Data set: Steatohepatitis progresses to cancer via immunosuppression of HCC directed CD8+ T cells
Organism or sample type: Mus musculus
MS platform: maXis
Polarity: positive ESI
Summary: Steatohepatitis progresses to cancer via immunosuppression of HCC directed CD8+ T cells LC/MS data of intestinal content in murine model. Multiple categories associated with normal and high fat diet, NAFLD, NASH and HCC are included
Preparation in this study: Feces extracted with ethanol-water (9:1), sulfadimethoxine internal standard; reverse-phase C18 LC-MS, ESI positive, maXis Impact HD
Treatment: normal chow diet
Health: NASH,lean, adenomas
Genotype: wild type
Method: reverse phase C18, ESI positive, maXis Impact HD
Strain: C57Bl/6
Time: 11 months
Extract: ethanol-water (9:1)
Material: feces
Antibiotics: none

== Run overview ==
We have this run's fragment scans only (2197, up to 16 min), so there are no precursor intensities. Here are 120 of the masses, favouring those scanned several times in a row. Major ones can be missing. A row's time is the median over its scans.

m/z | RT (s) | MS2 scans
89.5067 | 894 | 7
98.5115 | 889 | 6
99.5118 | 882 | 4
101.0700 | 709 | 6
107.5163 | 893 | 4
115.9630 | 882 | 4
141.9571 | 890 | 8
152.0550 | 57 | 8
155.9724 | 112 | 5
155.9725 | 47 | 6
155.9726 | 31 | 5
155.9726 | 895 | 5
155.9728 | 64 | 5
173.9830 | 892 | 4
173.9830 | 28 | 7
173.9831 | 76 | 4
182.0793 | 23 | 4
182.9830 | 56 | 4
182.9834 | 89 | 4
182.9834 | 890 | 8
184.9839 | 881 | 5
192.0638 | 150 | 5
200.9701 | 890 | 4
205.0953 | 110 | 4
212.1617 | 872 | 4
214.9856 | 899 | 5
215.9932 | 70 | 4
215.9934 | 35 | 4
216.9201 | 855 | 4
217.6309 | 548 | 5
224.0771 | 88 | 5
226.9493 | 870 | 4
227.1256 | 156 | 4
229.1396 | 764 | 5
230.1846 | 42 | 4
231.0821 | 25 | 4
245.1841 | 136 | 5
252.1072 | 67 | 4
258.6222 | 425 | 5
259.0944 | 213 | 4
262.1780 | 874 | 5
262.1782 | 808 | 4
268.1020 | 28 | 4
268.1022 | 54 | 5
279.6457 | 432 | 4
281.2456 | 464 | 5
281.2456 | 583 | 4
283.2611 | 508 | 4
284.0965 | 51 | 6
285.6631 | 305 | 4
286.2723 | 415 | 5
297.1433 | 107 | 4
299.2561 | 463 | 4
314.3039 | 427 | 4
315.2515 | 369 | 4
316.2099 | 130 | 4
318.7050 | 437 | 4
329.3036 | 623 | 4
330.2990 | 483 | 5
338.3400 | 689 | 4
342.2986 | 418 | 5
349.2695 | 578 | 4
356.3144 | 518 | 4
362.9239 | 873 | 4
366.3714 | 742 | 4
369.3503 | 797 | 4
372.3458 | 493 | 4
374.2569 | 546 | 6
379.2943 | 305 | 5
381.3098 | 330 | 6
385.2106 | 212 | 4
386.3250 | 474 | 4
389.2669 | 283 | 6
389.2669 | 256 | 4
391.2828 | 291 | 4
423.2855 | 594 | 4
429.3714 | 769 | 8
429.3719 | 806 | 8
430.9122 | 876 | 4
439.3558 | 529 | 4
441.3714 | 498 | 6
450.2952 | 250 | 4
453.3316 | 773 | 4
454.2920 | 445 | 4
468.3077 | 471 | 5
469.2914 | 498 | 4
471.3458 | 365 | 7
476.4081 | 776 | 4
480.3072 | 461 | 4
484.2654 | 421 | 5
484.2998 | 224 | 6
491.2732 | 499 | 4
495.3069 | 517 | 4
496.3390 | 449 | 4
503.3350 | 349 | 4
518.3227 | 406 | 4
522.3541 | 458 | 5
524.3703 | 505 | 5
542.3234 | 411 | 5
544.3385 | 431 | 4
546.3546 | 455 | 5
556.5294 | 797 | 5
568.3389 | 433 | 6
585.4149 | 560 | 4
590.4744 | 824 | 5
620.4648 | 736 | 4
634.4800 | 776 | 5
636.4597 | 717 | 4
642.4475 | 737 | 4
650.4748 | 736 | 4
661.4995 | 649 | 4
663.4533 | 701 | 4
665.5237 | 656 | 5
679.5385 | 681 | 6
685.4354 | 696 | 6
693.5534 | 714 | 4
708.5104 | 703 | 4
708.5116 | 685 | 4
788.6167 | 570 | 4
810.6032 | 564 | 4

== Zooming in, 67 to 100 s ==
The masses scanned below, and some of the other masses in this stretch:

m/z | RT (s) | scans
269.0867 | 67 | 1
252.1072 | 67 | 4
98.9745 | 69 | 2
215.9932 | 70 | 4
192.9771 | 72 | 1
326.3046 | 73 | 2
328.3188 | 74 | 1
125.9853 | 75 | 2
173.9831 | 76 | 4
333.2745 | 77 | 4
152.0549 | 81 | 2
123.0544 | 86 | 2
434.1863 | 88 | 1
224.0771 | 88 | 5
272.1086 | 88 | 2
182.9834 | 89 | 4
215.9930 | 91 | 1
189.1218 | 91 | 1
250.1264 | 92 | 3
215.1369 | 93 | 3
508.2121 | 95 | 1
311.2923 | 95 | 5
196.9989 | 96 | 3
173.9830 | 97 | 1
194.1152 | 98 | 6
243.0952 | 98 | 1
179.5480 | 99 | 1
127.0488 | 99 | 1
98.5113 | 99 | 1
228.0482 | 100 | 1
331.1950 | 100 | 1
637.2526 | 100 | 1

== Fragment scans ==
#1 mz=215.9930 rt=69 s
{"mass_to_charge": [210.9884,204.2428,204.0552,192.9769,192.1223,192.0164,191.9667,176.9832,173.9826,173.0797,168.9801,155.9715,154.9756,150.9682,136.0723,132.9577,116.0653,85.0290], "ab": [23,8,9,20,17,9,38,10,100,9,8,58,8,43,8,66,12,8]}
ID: Likely inorganic or metal-containing ion. This scan alone may not settle the call.

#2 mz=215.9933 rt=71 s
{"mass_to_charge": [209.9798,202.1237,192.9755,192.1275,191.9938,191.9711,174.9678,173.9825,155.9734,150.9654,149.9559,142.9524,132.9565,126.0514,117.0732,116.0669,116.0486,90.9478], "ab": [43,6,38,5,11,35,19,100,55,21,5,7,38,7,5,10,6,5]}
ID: Ion formula probably C5H7NNaO5S+.
Annotated peaks: 132.9565: CH2NaO4S+ (loss of C4H5NO); 155.9734: C3H3NNaO3S+ (loss of C2H4O2); 173.9825: C3H5NNaO4S+ (loss of C2H2O)

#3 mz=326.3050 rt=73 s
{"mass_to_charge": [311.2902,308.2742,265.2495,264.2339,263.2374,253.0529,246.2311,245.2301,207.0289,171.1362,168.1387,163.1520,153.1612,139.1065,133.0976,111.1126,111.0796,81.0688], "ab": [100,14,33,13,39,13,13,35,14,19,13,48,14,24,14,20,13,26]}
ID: Ion formula probably C20H40NO2+. Some main peaks are unassigned, so the spectrum may be mixed.

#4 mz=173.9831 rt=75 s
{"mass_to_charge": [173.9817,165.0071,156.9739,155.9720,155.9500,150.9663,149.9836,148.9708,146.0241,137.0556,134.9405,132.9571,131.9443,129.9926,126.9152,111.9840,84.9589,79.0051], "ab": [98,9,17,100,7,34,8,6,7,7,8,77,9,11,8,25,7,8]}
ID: Likely inorganic or metal-containing ion.

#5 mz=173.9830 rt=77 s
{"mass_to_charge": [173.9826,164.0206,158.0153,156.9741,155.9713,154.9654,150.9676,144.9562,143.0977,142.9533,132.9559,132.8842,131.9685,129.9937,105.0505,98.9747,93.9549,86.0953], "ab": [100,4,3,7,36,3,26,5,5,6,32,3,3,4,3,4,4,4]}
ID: Likely inorganic or metal-containing ion.

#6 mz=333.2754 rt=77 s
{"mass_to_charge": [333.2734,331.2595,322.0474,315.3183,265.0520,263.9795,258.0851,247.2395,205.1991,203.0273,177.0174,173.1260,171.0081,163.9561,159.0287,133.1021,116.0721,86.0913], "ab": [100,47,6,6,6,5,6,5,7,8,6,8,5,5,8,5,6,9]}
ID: Low-mass fragments fit 116.0721 C5H10NO2+.

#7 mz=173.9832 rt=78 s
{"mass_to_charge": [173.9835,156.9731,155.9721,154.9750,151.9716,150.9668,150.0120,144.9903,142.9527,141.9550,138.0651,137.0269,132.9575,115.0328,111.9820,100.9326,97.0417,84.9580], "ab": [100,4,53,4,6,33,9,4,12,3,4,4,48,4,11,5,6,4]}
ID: Likely inorganic or metal-containing ion.

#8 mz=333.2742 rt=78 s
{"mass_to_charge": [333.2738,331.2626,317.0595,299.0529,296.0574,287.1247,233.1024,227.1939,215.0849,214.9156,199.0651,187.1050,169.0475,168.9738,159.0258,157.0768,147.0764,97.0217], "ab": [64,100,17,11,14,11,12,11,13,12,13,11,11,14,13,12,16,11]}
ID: Ion formula probably C20H38NaO2+. This ion alone may not settle the call.

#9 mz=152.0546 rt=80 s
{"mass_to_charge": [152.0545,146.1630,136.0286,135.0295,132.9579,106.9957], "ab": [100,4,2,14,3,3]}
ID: Ion formula probably C4H10NO5+.
Annotated peaks: 135.0295: C4H7O5+ (loss of NH3); 152.0545: C4H10NO5+ (precursor)

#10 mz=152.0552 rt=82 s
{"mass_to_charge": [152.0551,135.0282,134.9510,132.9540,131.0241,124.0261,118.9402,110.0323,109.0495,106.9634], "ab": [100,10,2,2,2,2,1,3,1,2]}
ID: The ion is C5H6N5O+. This scan alone may not settle the call.

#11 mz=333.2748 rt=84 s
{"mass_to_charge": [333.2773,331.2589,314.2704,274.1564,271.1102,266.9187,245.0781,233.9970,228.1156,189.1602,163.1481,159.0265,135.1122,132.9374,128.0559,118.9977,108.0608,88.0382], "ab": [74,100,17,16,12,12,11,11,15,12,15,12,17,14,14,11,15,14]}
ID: Ion formula probably C22H37O2+. This scan alone may not settle the call. Some main peaks are unassigned, so the spectrum may be mixed.

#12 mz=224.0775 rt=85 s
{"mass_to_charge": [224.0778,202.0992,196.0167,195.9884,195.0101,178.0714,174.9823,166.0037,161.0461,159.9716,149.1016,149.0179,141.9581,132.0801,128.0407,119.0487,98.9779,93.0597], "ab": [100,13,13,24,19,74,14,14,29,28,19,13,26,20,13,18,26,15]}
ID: Ion formula probably C8H10N5O3+. This scan alone may not settle the call. Some main peaks are unassigned, so the spectrum may be mixed.

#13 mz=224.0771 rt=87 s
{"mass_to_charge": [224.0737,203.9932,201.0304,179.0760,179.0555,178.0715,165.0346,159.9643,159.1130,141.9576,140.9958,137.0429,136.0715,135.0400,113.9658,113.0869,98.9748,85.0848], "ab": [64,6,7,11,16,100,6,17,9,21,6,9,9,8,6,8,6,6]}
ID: Mass differences fit CH3NO to 179.0555, CH2O2 to 178.0715. Candidate ion formulas, none certain: C7H14NO7+ 0.16.

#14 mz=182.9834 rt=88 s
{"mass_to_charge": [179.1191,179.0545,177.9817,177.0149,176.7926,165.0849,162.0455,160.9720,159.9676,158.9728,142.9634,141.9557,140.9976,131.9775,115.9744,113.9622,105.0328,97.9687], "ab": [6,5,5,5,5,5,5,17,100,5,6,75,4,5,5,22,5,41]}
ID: Likely inorganic or metal-containing ion.

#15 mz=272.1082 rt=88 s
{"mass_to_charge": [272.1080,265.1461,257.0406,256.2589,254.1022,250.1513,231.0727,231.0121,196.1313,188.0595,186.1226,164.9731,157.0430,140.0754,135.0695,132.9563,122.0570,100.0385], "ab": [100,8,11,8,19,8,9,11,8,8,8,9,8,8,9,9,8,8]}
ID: Ion formula probably C10H19NNaO6+. This ion alone may not settle the call.

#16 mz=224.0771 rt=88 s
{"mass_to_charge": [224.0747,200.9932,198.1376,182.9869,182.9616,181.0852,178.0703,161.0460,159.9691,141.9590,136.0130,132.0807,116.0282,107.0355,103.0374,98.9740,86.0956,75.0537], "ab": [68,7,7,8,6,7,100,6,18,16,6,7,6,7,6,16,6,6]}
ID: Mass differences fit CH2O2 to 178.0703. Low-mass fragments fit 103.0374 C4H7O3+, 86.0956 C5H12N+, 75.0537 C2H7N2O+.

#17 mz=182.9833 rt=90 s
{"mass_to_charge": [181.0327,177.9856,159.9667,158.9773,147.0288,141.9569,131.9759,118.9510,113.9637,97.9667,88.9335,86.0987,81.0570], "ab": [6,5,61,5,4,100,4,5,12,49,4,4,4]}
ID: Likely inorganic or metal-containing ion.

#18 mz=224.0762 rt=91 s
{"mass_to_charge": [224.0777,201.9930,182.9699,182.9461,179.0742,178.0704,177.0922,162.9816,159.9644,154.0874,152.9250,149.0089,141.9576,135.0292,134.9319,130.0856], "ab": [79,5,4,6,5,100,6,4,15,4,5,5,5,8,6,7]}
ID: C8H10N5O3+; most likely C8H9N5O3 as [M+H]+. No structure assigned. This scan alone may not settle the call.
Ranked candidates for C8H9N5O3 [M+H]+: 0.22 N2-Carboxyethyl-guanine, O=C(O)CCNc1nc2nc[nH]c2c(=O)[nH]1; 0.04 2-[(6-oxo-1,7-dihydropurin-2-yl)amino]propanoic acid, CC(Nc1nc2nc[nH]c2c(=O)[nH]1)C(=O)O; 0.74 not listed
Annotated peaks: 135.0292: C5H3N4O+ (loss of C3H7NO2); 178.0704: C7H8N5O+ (loss of CH2O2); 224.0777: C8H10N5O3+ (precursor)

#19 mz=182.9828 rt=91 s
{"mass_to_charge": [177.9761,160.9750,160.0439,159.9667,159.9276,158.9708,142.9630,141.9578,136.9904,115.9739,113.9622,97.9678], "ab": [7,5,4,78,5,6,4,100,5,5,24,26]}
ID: Likely inorganic or metal-containing ion.

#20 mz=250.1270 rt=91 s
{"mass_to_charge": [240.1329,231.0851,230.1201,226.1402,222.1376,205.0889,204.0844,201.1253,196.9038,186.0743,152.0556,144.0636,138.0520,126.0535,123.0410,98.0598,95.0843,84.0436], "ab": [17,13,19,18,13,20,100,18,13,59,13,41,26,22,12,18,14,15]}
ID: [M+H]+ of C10H19NO6; best candidate, uncertain: CCOC1OC(CO)C(O)C(O)C1NC(C)=O. Likely class: Organooxygen compounds. This scan alone may not settle the call.
Ranked candidates for C10H19NO6 [M+H]+: 0.53 CCOC1OC(CO)C(O)C(O)C1NC(C)=O; 0.47 not listed
Annotated peaks: 84.0436: C4H6NO+; 95.0843: C7H11+; 98.0598: C5H8NO+; 126.0535: C6H8NO2+; 152.0556: C4H10NO5+ (loss of C6H10O); 186.0743: C8H12NO4+; 204.0844: C8H14NO5+ (loss of C2H6O)

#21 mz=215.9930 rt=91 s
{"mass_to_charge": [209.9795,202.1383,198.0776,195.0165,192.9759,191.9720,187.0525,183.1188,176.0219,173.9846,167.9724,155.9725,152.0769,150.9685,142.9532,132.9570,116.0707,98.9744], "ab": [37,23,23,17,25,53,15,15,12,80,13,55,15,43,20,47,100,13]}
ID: Likely inorganic or metal-containing ion. This scan alone may not settle the call.

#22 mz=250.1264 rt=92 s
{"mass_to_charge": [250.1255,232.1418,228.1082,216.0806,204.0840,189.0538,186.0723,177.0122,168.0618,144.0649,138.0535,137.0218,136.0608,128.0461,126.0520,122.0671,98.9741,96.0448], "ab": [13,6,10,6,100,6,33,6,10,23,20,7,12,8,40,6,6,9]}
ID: The ion is C10H20NO6+. This scan alone may not settle the call. Some main peaks are unassigned, so the spectrum may be mixed.

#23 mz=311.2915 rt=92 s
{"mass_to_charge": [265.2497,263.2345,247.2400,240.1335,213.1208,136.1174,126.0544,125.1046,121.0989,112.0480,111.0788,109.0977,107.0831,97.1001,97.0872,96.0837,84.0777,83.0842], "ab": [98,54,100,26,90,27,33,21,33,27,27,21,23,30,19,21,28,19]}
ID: Ion formula probably C20H39O2+. This scan alone may not settle the call.

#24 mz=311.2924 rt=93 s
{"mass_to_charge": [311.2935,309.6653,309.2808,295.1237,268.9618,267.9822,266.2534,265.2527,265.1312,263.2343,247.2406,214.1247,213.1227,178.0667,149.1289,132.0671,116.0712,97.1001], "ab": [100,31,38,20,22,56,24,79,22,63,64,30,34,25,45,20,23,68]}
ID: Ion formula probably C20H39O2+. Some main peaks are unassigned, so the spectrum may be mixed.

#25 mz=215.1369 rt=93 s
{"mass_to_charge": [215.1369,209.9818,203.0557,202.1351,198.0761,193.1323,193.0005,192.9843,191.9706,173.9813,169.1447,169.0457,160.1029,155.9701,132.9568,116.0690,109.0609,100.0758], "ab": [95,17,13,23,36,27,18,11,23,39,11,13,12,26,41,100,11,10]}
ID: The ion is C10H19N2O3+. This scan alone may not settle the call. Some main peaks are unassigned, so the spectrum may be mixed.

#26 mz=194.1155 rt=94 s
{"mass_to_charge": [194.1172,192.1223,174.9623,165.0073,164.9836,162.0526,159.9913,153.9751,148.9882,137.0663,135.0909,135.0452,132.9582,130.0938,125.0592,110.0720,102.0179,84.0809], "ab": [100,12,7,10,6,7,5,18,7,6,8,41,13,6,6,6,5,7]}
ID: The ion is C11H16NO2+. This scan alone may not settle the call.

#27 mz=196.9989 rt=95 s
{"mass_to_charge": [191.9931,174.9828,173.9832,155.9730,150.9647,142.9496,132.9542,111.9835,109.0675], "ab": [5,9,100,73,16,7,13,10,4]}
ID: Likely inorganic or metal-containing ion.

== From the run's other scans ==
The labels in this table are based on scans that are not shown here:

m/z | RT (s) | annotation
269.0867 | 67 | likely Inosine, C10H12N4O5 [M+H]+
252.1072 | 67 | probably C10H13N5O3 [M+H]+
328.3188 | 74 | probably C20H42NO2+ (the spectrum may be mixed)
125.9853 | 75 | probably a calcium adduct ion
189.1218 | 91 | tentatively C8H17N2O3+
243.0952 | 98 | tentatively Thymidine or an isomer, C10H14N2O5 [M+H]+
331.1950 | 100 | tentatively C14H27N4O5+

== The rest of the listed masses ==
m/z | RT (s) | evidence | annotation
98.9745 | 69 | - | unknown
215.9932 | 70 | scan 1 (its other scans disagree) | probably an inorganic or metal-containing ion
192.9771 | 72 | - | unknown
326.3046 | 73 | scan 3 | tentatively C20H40NO2+ (the spectrum may be mixed)
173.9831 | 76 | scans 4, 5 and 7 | probably an inorganic or metal-containing ion
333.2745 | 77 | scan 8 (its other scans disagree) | tentatively C20H38NaO2+
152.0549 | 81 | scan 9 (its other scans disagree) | tentatively C4H10NO5+
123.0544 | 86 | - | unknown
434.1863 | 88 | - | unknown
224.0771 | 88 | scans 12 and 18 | probably C8H9N5O3 [M+H]+
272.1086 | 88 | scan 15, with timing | probably [M+Na]+ of the molecule that gives 250.1264 (tentatively CCOC1OC(CO)C(O)C(O)C1NC(C)=O)
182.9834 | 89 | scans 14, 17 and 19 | probably an inorganic or metal-containing ion
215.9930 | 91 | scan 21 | probably an inorganic or metal-containing ion
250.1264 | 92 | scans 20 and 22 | tentatively CCOC1OC(CO)C(O)C(O)C1NC(C)=O, C10H19NO6 [M+H]+
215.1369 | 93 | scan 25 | probably C10H19N2O3+ (the spectrum may be mixed)
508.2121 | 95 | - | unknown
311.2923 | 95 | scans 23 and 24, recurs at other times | tentatively C20H39O2+ (perhaps background, or a peak's tail)
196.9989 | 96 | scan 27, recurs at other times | probably an inorganic or metal-containing ion (perhaps background, or a peak's tail)
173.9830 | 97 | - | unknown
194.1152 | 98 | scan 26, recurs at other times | probably C11H16NO2+ (perhaps background, or a peak's tail)
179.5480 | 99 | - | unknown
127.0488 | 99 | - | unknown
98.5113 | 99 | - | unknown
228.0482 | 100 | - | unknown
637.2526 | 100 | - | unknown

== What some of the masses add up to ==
- At 92 s, 2 masses probably come from one molecule, tentatively CCOC1OC(CO)C(O)C(O)C1NC(C)=O (C10H19NO6): 250.1264 [M+H]+ and 272.1086 [M+Na]+.